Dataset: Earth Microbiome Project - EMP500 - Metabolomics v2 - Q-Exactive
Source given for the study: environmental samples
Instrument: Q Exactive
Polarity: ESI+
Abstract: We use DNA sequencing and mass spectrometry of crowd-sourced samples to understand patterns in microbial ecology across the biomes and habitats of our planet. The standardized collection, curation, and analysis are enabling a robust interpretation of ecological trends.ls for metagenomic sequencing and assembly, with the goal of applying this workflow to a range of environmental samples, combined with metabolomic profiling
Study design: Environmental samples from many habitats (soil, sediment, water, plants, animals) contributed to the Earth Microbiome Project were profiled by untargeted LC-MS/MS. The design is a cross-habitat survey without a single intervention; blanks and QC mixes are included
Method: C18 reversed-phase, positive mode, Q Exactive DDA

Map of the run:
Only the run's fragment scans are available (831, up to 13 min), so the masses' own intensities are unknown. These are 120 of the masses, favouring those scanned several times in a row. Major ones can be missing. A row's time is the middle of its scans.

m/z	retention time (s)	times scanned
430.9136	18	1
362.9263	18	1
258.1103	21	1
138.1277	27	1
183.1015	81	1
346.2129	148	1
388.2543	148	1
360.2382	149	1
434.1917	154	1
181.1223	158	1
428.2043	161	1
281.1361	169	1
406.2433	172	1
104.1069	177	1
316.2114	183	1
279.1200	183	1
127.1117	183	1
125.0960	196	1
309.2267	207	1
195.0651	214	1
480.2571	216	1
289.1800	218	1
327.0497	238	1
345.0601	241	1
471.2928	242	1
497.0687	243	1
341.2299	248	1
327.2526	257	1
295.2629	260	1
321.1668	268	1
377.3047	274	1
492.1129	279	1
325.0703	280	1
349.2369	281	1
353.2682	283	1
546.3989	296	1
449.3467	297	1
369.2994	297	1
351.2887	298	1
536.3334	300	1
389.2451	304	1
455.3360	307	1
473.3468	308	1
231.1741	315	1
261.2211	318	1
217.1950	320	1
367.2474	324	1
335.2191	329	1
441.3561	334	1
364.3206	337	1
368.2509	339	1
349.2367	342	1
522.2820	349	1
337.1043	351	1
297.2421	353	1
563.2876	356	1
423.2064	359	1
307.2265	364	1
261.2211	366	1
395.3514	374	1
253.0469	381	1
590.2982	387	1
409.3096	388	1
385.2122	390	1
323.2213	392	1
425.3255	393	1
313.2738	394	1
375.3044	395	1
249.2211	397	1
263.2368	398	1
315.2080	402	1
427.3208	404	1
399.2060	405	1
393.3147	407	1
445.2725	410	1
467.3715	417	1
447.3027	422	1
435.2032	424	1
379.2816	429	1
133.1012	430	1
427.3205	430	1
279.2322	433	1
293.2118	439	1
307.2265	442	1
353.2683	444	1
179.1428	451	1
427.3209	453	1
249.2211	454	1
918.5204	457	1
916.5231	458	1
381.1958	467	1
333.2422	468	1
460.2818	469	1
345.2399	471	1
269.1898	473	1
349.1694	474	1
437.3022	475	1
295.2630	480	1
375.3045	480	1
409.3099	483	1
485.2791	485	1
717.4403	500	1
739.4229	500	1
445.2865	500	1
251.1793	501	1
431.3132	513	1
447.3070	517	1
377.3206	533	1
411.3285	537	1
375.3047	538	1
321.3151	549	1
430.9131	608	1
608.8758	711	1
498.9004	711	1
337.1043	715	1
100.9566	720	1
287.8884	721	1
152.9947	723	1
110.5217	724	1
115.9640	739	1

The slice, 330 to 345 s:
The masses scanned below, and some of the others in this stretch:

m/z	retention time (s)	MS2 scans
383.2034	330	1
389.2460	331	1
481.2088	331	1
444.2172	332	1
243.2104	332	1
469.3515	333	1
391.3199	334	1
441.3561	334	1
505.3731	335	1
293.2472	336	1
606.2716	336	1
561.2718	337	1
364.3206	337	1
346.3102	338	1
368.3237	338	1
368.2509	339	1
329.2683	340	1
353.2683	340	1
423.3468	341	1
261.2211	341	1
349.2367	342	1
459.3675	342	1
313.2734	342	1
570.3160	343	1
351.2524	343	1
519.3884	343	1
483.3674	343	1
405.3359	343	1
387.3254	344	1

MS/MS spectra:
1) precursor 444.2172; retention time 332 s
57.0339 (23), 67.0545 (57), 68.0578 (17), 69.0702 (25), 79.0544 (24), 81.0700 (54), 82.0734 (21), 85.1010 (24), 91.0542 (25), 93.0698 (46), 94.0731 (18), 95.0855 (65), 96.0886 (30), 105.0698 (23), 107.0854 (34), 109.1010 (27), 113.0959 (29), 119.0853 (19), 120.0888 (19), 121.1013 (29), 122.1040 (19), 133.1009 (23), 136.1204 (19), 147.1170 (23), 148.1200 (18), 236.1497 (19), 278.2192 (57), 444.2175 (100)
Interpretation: By mass alone: 119.0853 C9H11+, 113.0959 C7H13O+, 109.1010 C8H13+, 107.0854 C8H11+, 105.0698 C8H9+, 95.0855 C7H11+, 93.0698 C7H9+, 91.0542 C7H7+, 85.1010 C6H13+, 81.0700 C6H9+, 79.0544 C6H7+, 69.0702 C5H9+, 67.0545 C5H7+, 57.0339 C3H5O+. Commonly read as 91.0542 (benzyl or tropylium), though other structures fit. Formula: undetermined. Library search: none.

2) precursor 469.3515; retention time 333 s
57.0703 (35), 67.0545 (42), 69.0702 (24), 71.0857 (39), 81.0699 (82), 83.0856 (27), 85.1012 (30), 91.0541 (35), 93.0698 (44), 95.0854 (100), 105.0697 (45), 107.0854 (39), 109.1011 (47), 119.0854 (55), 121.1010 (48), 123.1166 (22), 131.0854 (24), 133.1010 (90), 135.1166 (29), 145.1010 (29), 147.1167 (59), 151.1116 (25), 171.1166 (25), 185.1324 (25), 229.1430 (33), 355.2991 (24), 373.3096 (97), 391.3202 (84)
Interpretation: Tentative composition C27H49O6+. (p = 0.82).
Peak formulas, by exact mass: 57.0703 C4H9+; 67.0545 C5H7+; 69.0702 C5H9+; 71.0857 C5H11+; 81.0699 C6H9+; 83.0856 C6H11+; 85.1012 C6H13+; 91.0541 C7H7+; 93.0698 C7H9+; 95.0854 C7H11+; 105.0697 C8H9+; 107.0854 C8H11+; 109.1011 C8H13+; 119.0854 C9H11+; 131.0854 C10H11+; 151.1116 C10H15O+; 171.1166 C13H15+; 185.1324 C14H17+; 229.1430 C12H21O4+; 355.2991 C25H39O+; 373.3096 C25H41O2+; 391.3202 C25H43O3+ loss of C2H6O3

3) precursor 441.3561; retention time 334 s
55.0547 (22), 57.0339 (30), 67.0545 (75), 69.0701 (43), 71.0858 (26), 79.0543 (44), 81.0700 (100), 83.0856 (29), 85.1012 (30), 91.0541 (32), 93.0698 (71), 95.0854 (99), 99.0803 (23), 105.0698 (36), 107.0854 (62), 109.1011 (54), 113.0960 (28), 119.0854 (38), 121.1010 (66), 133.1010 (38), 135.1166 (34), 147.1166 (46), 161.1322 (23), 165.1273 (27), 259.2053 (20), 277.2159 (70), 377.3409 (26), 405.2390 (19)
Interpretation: Losses from the precursor: CH2O2 + H2O to 377.3409. Tentative formulas, best first: C26H49O5+ 0.55. Top candidate: [M+H]+ of C26H48O5. Under C26H49O5+: peaks explained: 377.3409 C25H45O2+, 165.1273 C11H17O+, 161.1322 C12H17+, 119.0854 C9H11+, 113.0960 C7H13O+, 109.1011 C8H13+, 107.0854 C8H11+, 105.0698 C8H9+, 99.0803 C6H11O+, 95.0854 C7H11+, 93.0698 C7H9+, 91.0541 C7H7+, 85.1012 C6H13+, 83.0856 C6H11+, 81.0700 C6H9+, 79.0543 C6H7+, 71.0858 C5H11+, 69.0701 C5H9+, 67.0545 C5H7+, 57.0339 C3H5O+, 55.0547 C4H7+. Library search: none.

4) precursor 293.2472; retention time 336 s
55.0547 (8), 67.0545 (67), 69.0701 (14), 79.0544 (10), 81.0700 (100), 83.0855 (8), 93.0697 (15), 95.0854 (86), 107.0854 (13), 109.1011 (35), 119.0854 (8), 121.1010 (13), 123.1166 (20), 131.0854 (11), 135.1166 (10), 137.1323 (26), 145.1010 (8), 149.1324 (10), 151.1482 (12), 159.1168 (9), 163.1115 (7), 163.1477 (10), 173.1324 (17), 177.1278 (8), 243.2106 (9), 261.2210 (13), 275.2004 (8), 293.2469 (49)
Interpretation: Tentatively the lipid FA 18:3 methyl ester (C19H32O2, [M+H]+). (p = 0.59).
Peak formulas, by exact mass: 55.0547 C4H7+; 67.0545 C5H7+; 69.0701 C5H9+; 79.0544 C6H7+; 81.0700 C6H9+; 83.0855 C6H11+; 93.0697 C7H9+; 95.0854 C7H11+ loss of C12H22O2; 107.0854 C8H11+ loss of C11H22O2; 109.1011 C8H13+ loss of C11H20O2; 119.0854 C9H11+ loss of C10H22O2; 131.0854 C10H11+; 137.1323 C10H17+ loss of C9H16O2; 151.1482 C11H19+ loss of C8H14O2; 159.1168 C12H15+; 163.1115 C11H15O+ loss of C8H18O; 163.1477 C12H19+ loss of C7H14O2; 177.1278 C12H17O+ loss of C7H16O; 243.2106 C18H27+; 261.2210 C18H29O+ loss of CH4O; 293.2469 C19H33O2+ (precursor)

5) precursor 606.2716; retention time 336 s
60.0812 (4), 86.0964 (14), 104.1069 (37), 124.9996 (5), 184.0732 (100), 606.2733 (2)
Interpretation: By mass alone: 104.1069 C5H14NO+, 86.0964 C5H12N+. Commonly read as 104.1069 (choline), though other structures fit. Formula: undetermined. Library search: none.

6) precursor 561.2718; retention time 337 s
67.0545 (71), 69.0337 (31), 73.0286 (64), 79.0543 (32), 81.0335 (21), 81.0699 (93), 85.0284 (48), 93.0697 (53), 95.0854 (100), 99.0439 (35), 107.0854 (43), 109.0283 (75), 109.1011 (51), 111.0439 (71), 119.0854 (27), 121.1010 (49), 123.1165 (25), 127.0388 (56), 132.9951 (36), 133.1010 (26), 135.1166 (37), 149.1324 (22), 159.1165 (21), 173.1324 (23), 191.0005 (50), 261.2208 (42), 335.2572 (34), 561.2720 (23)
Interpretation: Tentative composition C27H45O10S+. (p = 0.76).
Peak formulas, by exact mass: 67.0545 C5H7+; 69.0337 C4H5O+; 73.0286 C3H5O2+; 79.0543 C6H7+; 81.0335 C5H5O+; 81.0699 C6H9+; 85.0284 C4H5O2+; 93.0697 C7H9+; 95.0854 C7H11+; 99.0439 C5H7O2+; 107.0854 C8H11+; 109.0283 C6H5O2+; 109.1011 C8H13+; 111.0439 C6H7O2+; 119.0854 C9H11+; 127.0388 C6H7O3+; 132.9951 C4H5O3S+; 159.1165 C12H15+; 173.1324 C13H17+; 191.0005 C6H7O5S+; 261.2208 C18H29O+; 335.2572 C21H35O3+; 561.2720 C27H45O10S+ (precursor)

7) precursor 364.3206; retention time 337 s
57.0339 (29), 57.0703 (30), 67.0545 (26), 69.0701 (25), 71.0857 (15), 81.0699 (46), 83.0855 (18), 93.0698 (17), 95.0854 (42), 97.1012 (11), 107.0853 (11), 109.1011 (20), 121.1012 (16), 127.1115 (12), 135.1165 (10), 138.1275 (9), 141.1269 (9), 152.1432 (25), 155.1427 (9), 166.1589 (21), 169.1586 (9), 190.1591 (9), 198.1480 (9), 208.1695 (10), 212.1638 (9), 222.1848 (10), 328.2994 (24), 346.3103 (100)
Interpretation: Ion formula C23H42NO2+; adduct and structure open. (p = 0.95).
Peak formulas, by exact mass: 57.0339 C3H5O+; 57.0703 C4H9+; 67.0545 C5H7+; 69.0701 C5H9+; 71.0857 C5H11+; 81.0699 C6H9+; 83.0855 C6H11+; 93.0698 C7H9+; 95.0854 C7H11+; 97.1012 C7H13+; 107.0853 C8H11+; 109.1011 C8H13+; 127.1115 C8H15O+; 138.1275 C9H16N+; 141.1269 C9H17O+; 152.1432 C10H18N+; 155.1427 C10H19O+; 166.1589 C11H20N+ loss of C12H22O2; 169.1586 C11H21O+ loss of C12H21NO; 190.1591 C13H20N+ loss of C10H22O2; 198.1480 C11H20NO2+ loss of C12H22; 208.1695 C13H22NO+ loss of C10H20O; 212.1638 C12H22NO2+ loss of C11H20; 222.1848 C14H24NO+ loss of C9H18O; 328.2994 C23H38N+ loss of 2 H2O; 346.3103 C23H40NO+ loss of H2O

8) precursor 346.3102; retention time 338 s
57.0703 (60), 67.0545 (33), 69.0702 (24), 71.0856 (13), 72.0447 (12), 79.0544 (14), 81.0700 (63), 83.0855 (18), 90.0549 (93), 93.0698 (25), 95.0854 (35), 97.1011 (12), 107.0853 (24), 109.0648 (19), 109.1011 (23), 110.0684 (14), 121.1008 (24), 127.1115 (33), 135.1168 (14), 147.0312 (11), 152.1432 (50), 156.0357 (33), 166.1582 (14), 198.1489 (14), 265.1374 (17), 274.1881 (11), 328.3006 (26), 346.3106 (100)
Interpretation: Tentative composition C23H40NO+. (p = 0.73).
Peak formulas, by exact mass: 57.0703 C4H9+; 67.0545 C5H7+; 69.0702 C5H9+; 71.0856 C5H11+; 72.0447 C3H6NO+; 79.0544 C6H7+; 81.0700 C6H9+; 83.0855 C6H11+; 93.0698 C7H9+; 95.0854 C7H11+; 97.1011 C7H13+; 107.0853 C8H11+; 109.0648 C7H9O+; 109.1011 C8H13+; 127.1115 C8H15O+; 152.1432 C10H18N+ loss of C13H22O; 166.1582 C11H20N+ loss of C12H20O; 328.3006 C23H38N+ loss of H2O; 346.3106 C23H40NO+ (precursor)

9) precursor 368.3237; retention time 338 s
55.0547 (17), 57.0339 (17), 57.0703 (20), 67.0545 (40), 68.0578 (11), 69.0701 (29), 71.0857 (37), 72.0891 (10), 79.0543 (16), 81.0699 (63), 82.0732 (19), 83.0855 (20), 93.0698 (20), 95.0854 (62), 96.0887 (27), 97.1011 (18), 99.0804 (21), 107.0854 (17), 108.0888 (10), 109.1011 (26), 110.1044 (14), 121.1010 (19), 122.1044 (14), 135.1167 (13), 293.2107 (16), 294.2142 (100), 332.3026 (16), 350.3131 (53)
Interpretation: Tentative composition C23H43O3+. The selected precursor is its M+1 isotope peak. (p = 0.58)

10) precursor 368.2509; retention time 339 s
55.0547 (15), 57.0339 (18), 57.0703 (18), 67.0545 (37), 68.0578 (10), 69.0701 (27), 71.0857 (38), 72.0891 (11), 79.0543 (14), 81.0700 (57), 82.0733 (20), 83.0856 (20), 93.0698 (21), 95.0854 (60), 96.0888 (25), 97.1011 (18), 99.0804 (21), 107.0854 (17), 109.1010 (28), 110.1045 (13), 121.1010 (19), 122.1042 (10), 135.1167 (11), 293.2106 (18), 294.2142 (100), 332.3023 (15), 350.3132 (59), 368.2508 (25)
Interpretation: Tentative composition C21H35O5+. The selected precursor is its M+1 isotope peak. (p = 0.83)

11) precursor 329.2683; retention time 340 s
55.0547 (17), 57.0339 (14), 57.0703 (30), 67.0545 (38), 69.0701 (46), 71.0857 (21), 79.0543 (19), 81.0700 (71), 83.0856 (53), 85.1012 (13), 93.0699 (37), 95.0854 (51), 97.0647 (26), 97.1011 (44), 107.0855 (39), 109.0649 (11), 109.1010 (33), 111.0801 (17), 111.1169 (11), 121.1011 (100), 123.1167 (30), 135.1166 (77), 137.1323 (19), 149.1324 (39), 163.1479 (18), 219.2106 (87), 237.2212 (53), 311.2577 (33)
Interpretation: Likely formula C19H36O4 ([M+H]+, ion C19H37O4+). (p = 0.97). Class: Glycerolipids.
Peak formulas, by exact mass: 55.0547 C4H7+; 57.0339 C3H5O+; 57.0703 C4H9+; 67.0545 C5H7+; 69.0701 C5H9+; 71.0857 C5H11+; 79.0543 C6H7+; 81.0700 C6H9+; 83.0856 C6H11+; 85.1012 C6H13+; 93.0699 C7H9+; 95.0854 C7H11+; 97.0647 C6H9O+; 97.1011 C7H13+; 107.0855 C8H11+; 109.0649 C7H9O+; 109.1010 C8H13+; 111.0801 C7H11O+; 111.1169 C8H15+; 137.1323 C10H17+ loss of C9H20O4; 163.1479 C12H19+; 219.2106 C16H27+; 237.2212 C16H29O+ loss of C3H8O3; 311.2577 C19H35O3+ loss of H2O

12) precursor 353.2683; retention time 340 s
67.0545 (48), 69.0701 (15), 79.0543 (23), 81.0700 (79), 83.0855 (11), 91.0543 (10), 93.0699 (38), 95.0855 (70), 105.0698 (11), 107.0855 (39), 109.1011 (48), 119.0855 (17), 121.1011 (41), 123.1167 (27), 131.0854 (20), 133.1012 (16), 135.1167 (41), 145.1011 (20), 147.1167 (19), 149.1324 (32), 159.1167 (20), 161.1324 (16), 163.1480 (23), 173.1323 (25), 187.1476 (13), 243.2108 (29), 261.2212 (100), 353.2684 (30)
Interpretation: Ion formula C21H37O4+; adduct and structure open. (p = 1.00). Class: Fatty Acyls.
Peak formulas, by exact mass: 67.0545 C5H7+; 69.0701 C5H9+; 79.0543 C6H7+; 81.0700 C6H9+; 83.0855 C6H11+; 91.0543 C7H7+; 93.0699 C7H9+; 95.0855 C7H11+; 105.0698 C8H9+; 107.0855 C8H11+; 109.1011 C8H13+; 119.0855 C9H11+; 131.0854 C10H11+; 159.1167 C12H15+; 161.1324 C12H17+ loss of C9H20O4; 163.1480 C12H19+ loss of C9H18O4; 173.1323 C13H17+; 187.1476 C14H19+; 243.2108 C18H27+; 261.2212 C18H29O+ loss of C3H8O3; 353.2684 C21H37O4+ (precursor)

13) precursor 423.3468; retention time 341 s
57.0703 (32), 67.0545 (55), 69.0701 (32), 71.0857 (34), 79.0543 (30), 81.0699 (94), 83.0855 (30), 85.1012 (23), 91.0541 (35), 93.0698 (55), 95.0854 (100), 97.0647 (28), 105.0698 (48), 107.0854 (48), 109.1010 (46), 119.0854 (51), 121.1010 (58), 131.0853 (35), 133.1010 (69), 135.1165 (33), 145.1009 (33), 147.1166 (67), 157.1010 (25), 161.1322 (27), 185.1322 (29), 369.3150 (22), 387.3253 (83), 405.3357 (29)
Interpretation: Ion formula C26H47O4+; adduct and structure open. (p = 0.93).
Peak formulas, by exact mass: 57.0703 C4H9+; 67.0545 C5H7+; 69.0701 C5H9+; 71.0857 C5H11+; 79.0543 C6H7+; 81.0699 C6H9+; 83.0855 C6H11+; 85.1012 C6H13+; 91.0541 C7H7+; 93.0698 C7H9+; 95.0854 C7H11+; 97.0647 C6H9O+; 105.0698 C8H9+; 107.0854 C8H11+; 109.1010 C8H13+; 119.0854 C9H11+; 131.0853 C10H11+; 157.1010 C12H13+; 161.1322 C12H17+; 185.1322 C14H17+; 369.3150 C26H41O+ loss of 3 H2O; 387.3253 C26H43O2+ loss of 2 H2O; 405.3357 C26H45O3+ loss of H2O

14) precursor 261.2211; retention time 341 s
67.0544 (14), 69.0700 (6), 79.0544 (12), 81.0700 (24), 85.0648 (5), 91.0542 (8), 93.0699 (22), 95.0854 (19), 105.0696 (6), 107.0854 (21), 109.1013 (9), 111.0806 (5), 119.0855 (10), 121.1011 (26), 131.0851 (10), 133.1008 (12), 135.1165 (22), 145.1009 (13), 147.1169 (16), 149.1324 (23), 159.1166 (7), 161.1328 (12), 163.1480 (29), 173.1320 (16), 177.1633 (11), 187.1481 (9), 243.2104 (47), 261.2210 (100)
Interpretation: Ion formula C18H29O+; adduct and structure open. (p = 1.00). Class: Fatty Acyls.
Peak formulas, by exact mass: 67.0544 C5H7+ loss of C13H22O; 69.0700 C5H9+ loss of C13H20O; 79.0544 C6H7+ loss of C12H22O; 81.0700 C6H9+ loss of C12H20O; 85.0648 C5H9O+ loss of C13H20; 91.0542 C7H7+ loss of C11H22O; 93.0699 C7H9+ loss of C11H20O; 95.0854 C7H11+ loss of C11H18O; 105.0696 C8H9+ loss of C10H20O; 107.0854 C8H11+ loss of C10H18O; 109.1013 C8H13+ loss of C10H16O; 111.0806 C7H11O+ loss of C11H18; 119.0855 C9H11+ loss of C9H18O; 131.0851 C10H11+ loss of C8H18O; 159.1166 C12H15+ loss of C6H14O; 161.1328 C12H17+ loss of C6H12O; 163.1480 C12H19+ loss of C6H10O; 173.1320 C13H17+ loss of C5H12O; 177.1633 C13H21+ loss of C5H8O; 187.1481 C14H19+ loss of C4H10O; 243.2104 C18H27+ loss of H2O; 261.2210 C18H29O+ (precursor)

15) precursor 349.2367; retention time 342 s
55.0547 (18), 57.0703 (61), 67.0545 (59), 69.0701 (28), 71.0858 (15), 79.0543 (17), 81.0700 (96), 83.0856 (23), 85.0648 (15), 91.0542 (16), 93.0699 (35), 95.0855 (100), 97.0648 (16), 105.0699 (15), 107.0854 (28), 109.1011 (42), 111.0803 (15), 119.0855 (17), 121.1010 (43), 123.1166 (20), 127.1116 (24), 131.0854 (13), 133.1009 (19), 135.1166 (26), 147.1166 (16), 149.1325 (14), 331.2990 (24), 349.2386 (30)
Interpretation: Ion formula C21H33O4+; adduct and structure open. This scan alone may not settle the call. (p = 0.98).
Peak formulas, by exact mass: 55.0547 C4H7+; 57.0703 C4H9+; 67.0545 C5H7+; 69.0701 C5H9+; 71.0858 C5H11+; 79.0543 C6H7+; 81.0700 C6H9+; 83.0856 C6H11+; 85.0648 C5H9O+; 91.0542 C7H7+; 93.0699 C7H9+; 95.0855 C7H11+; 97.0648 C6H9O+; 105.0699 C8H9+; 107.0854 C8H11+; 109.1011 C8H13+; 111.0803 C7H11O+; 119.0855 C9H11+; 127.1116 C8H15O+; 131.0854 C10H11+; 349.2386 C21H33O4+ (precursor)

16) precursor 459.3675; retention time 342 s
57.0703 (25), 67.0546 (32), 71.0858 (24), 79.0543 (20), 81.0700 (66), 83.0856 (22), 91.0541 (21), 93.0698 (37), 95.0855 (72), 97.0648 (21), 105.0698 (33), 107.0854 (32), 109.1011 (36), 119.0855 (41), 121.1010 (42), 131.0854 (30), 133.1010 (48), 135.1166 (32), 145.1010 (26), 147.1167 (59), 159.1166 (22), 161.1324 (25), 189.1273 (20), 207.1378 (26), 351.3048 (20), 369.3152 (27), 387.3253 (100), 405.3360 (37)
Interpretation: Tentatively the lipid FA 26:1;O4 (C26H50O6, [M+H]+). This scan alone may not settle the call. (p = 0.52).
Peak formulas, by exact mass: 57.0703 C4H9+; 67.0546 C5H7+; 71.0858 C5H11+; 79.0543 C6H7+; 81.0700 C6H9+; 83.0856 C6H11+; 91.0541 C7H7+; 93.0698 C7H9+; 95.0855 C7H11+; 97.0648 C6H9O+; 105.0698 C8H9+; 107.0854 C8H11+; 109.1011 C8H13+; 119.0855 C9H11+; 131.0854 C10H11+; 159.1166 C12H15+; 161.1324 C12H17+; 189.1273 C13H17O+; 207.1378 C13H19O2+; 369.3152 C26H41O+; 387.3253 C26H43O2+; 405.3360 C26H45O3+ loss of 3 H2O

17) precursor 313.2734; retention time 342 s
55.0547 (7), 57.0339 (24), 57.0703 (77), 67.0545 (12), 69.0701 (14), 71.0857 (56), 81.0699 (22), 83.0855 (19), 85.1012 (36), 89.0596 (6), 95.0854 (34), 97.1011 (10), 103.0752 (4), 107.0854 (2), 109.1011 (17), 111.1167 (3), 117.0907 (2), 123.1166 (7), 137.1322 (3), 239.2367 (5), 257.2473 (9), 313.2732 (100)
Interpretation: Ion formula C19H37O3+; adduct and structure open. (p = 1.00). Class: Glycerolipids.
Peak formulas, by exact mass: 55.0547 C4H7+; 57.0339 C3H5O+; 57.0703 C4H9+; 67.0545 C5H7+; 69.0701 C5H9+; 71.0857 C5H11+; 81.0699 C6H9+; 83.0855 C6H11+; 85.1012 C6H13+; 95.0854 C7H11+; 97.1011 C7H13+; 103.0752 C5H11O2+; 109.1011 C8H13+; 239.2367 C16H31O+ loss of C3H6O2; 257.2473 C16H33O2+ loss of C3H4O; 313.2732 C19H37O3+ (precursor)

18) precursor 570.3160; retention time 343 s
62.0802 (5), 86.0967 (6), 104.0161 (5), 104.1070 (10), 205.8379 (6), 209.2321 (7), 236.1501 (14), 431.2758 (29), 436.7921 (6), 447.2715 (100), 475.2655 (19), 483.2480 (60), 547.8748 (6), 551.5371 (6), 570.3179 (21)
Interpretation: By mass alone: 104.1070 C5H14NO+, 86.0967 C5H12N+. Formula: undetermined. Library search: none.

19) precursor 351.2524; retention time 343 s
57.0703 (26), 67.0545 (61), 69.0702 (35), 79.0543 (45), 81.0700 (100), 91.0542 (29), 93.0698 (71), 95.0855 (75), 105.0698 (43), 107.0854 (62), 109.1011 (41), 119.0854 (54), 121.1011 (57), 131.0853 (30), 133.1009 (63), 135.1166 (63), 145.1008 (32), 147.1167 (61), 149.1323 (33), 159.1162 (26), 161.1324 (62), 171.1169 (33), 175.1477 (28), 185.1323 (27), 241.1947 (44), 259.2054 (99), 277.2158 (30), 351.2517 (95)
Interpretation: Ion formula C21H35O4+; adduct and structure open. (p = 1.00).
Peak formulas, by exact mass: 57.0703 C4H9+; 67.0545 C5H7+; 69.0702 C5H9+; 79.0543 C6H7+; 81.0700 C6H9+; 91.0542 C7H7+; 93.0698 C7H9+; 95.0855 C7H11+; 105.0698 C8H9+; 107.0854 C8H11+; 109.1011 C8H13+; 119.0854 C9H11+; 131.0853 C10H11+; 159.1162 C12H15+ loss of C9H20O4; 161.1324 C12H17+ loss of C9H18O4; 171.1169 C13H15+; 175.1477 C13H19+ loss of C8H16O4; 185.1323 C14H17+; 241.1947 C18H25+; 259.2054 C18H27O+ loss of C3H8O3; 277.2158 C18H29O2+ loss of C3H6O2; 351.2517 C21H35O4+ (precursor)

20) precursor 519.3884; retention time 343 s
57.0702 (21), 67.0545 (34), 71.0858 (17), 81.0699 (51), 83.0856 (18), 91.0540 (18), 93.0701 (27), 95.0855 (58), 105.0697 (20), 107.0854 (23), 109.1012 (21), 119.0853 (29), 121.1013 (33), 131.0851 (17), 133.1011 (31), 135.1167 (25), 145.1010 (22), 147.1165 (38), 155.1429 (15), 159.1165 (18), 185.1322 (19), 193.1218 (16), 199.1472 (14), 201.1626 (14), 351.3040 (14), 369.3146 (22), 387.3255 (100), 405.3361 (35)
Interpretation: Tentative formulas, best first: C28H55O8+ 0.82. Top candidate: [M+H]+ of C28H54O8. Under C28H55O8+: assigned ions: 405.3361 C26H45O3+, 387.3255 C26H43O2+, 369.3146 C26H41O+, 201.1626 C15H21+, 199.1472 C15H19+, 193.1218 C12H17O2+, 185.1322 C14H17+, 159.1165 C12H15+, 155.1429 C10H19O+, 131.0851 C10H11+, 119.0853 C9H11+, 109.1012 C8H13+, 107.0854 C8H11+, 105.0697 C8H9+, 95.0855 C7H11+, 93.0701 C7H9+, 91.0540 C7H7+, 83.0856 C6H11+, 81.0699 C6H9+, 71.0858 C5H11+, 67.0545 C5H7+, 57.0702 C4H9+. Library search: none.

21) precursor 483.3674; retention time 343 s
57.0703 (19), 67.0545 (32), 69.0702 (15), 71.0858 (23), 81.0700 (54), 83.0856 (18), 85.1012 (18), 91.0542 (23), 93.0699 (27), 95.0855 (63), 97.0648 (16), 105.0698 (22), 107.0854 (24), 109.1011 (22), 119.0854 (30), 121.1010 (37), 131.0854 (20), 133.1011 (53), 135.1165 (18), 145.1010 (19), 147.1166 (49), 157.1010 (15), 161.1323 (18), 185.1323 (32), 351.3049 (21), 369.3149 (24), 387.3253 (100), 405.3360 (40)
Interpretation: Likely formula C28H50O6 ([M+H]+, ion C28H51O6+). (p = 0.88).
Peak formulas, by exact mass: 57.0703 C4H9+; 67.0545 C5H7+; 69.0702 C5H9+; 71.0858 C5H11+; 81.0700 C6H9+; 83.0856 C6H11+; 85.1012 C6H13+; 91.0542 C7H7+; 93.0699 C7H9+; 95.0855 C7H11+; 97.0648 C6H9O+; 105.0698 C8H9+; 107.0854 C8H11+; 109.1011 C8H13+; 119.0854 C9H11+; 131.0854 C10H11+; 157.1010 C12H13+; 161.1323 C12H17+; 185.1323 C14H17+; 351.3049 C26H39+; 369.3149 C26H41O+; 387.3253 C26H43O2+; 405.3360 C26H45O3+ loss of C2H6O3

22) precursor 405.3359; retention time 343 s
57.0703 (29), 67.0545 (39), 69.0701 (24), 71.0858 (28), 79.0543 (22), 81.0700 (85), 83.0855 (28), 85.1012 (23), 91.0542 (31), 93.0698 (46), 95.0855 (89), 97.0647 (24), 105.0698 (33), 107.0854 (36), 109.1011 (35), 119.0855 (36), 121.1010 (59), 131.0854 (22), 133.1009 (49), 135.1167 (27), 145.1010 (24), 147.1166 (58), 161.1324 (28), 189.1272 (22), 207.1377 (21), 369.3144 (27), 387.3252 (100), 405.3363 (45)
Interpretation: Ion formula C26H45O3+; adduct and structure open. (p = 0.99).
Peak formulas, by exact mass: 57.0703 C4H9+; 67.0545 C5H7+; 69.0701 C5H9+; 71.0858 C5H11+; 79.0543 C6H7+; 81.0700 C6H9+; 83.0855 C6H11+; 85.1012 C6H13+; 91.0542 C7H7+; 93.0698 C7H9+; 95.0855 C7H11+; 97.0647 C6H9O+; 105.0698 C8H9+; 107.0854 C8H11+; 109.1011 C8H13+; 119.0855 C9H11+; 131.0854 C10H11+; 161.1324 C12H17+; 189.1272 C13H17O+; 207.1377 C13H19O2+ loss of C13H26O; 369.3144 C26H41O+ loss of 2 H2O; 387.3252 C26H43O2+ loss of H2O; 405.3363 C26H45O3+ (precursor)

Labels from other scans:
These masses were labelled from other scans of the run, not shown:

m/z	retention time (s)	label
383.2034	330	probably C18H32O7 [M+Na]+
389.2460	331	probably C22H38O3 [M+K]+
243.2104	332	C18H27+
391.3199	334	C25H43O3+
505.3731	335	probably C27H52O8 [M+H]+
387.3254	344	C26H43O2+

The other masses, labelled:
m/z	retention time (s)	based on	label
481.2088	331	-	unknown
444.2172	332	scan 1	unknown
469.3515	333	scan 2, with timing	probably [M+H-2H2O]+ of the molecule that gives 505.3731 (C27H52O8)
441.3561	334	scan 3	unknown
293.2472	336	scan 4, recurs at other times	tentatively FA 18:3 methyl ester, C19H32O2 [M+H]+ (perhaps background, or a peak's tail)
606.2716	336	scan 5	unknown
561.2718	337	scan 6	tentatively C27H45O10S+
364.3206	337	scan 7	C23H42NO2+
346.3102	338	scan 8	tentatively C23H40NO+
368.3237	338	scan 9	perhaps an isotope peak of C23H43O3+
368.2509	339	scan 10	perhaps an isotope peak of C21H35O5+
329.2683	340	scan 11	probably C19H36O4 [M+H]+
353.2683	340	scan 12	C21H37O4+
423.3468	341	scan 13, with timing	probably [M+H-2H2O]+ of the molecule that gives 459.3675 (tentatively FA 26:1;O4)
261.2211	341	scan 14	C18H29O+
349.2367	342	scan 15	probably C21H33O4+
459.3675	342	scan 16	tentatively FA 26:1;O4, C26H50O6 [M+H]+
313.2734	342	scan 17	C19H37O3+
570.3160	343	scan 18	unknown
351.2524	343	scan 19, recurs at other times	C21H35O4+ (perhaps background, or a peak's tail)
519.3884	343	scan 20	unknown
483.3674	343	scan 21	probably C28H50O6 [M+H]+
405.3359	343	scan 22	C26H45O3+

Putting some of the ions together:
- At 335 s, 2 masses probably come from one molecule, C27H52O8: 505.3731 [M+H]+ and 469.3515 [M+H-2H2O]+.
- At 342 s, 2 masses probably come from one molecule, tentatively FA 26:1;O4 (C26H50O6): 459.3675 [M+H]+ and 423.3468 [M+H-2H2O]+.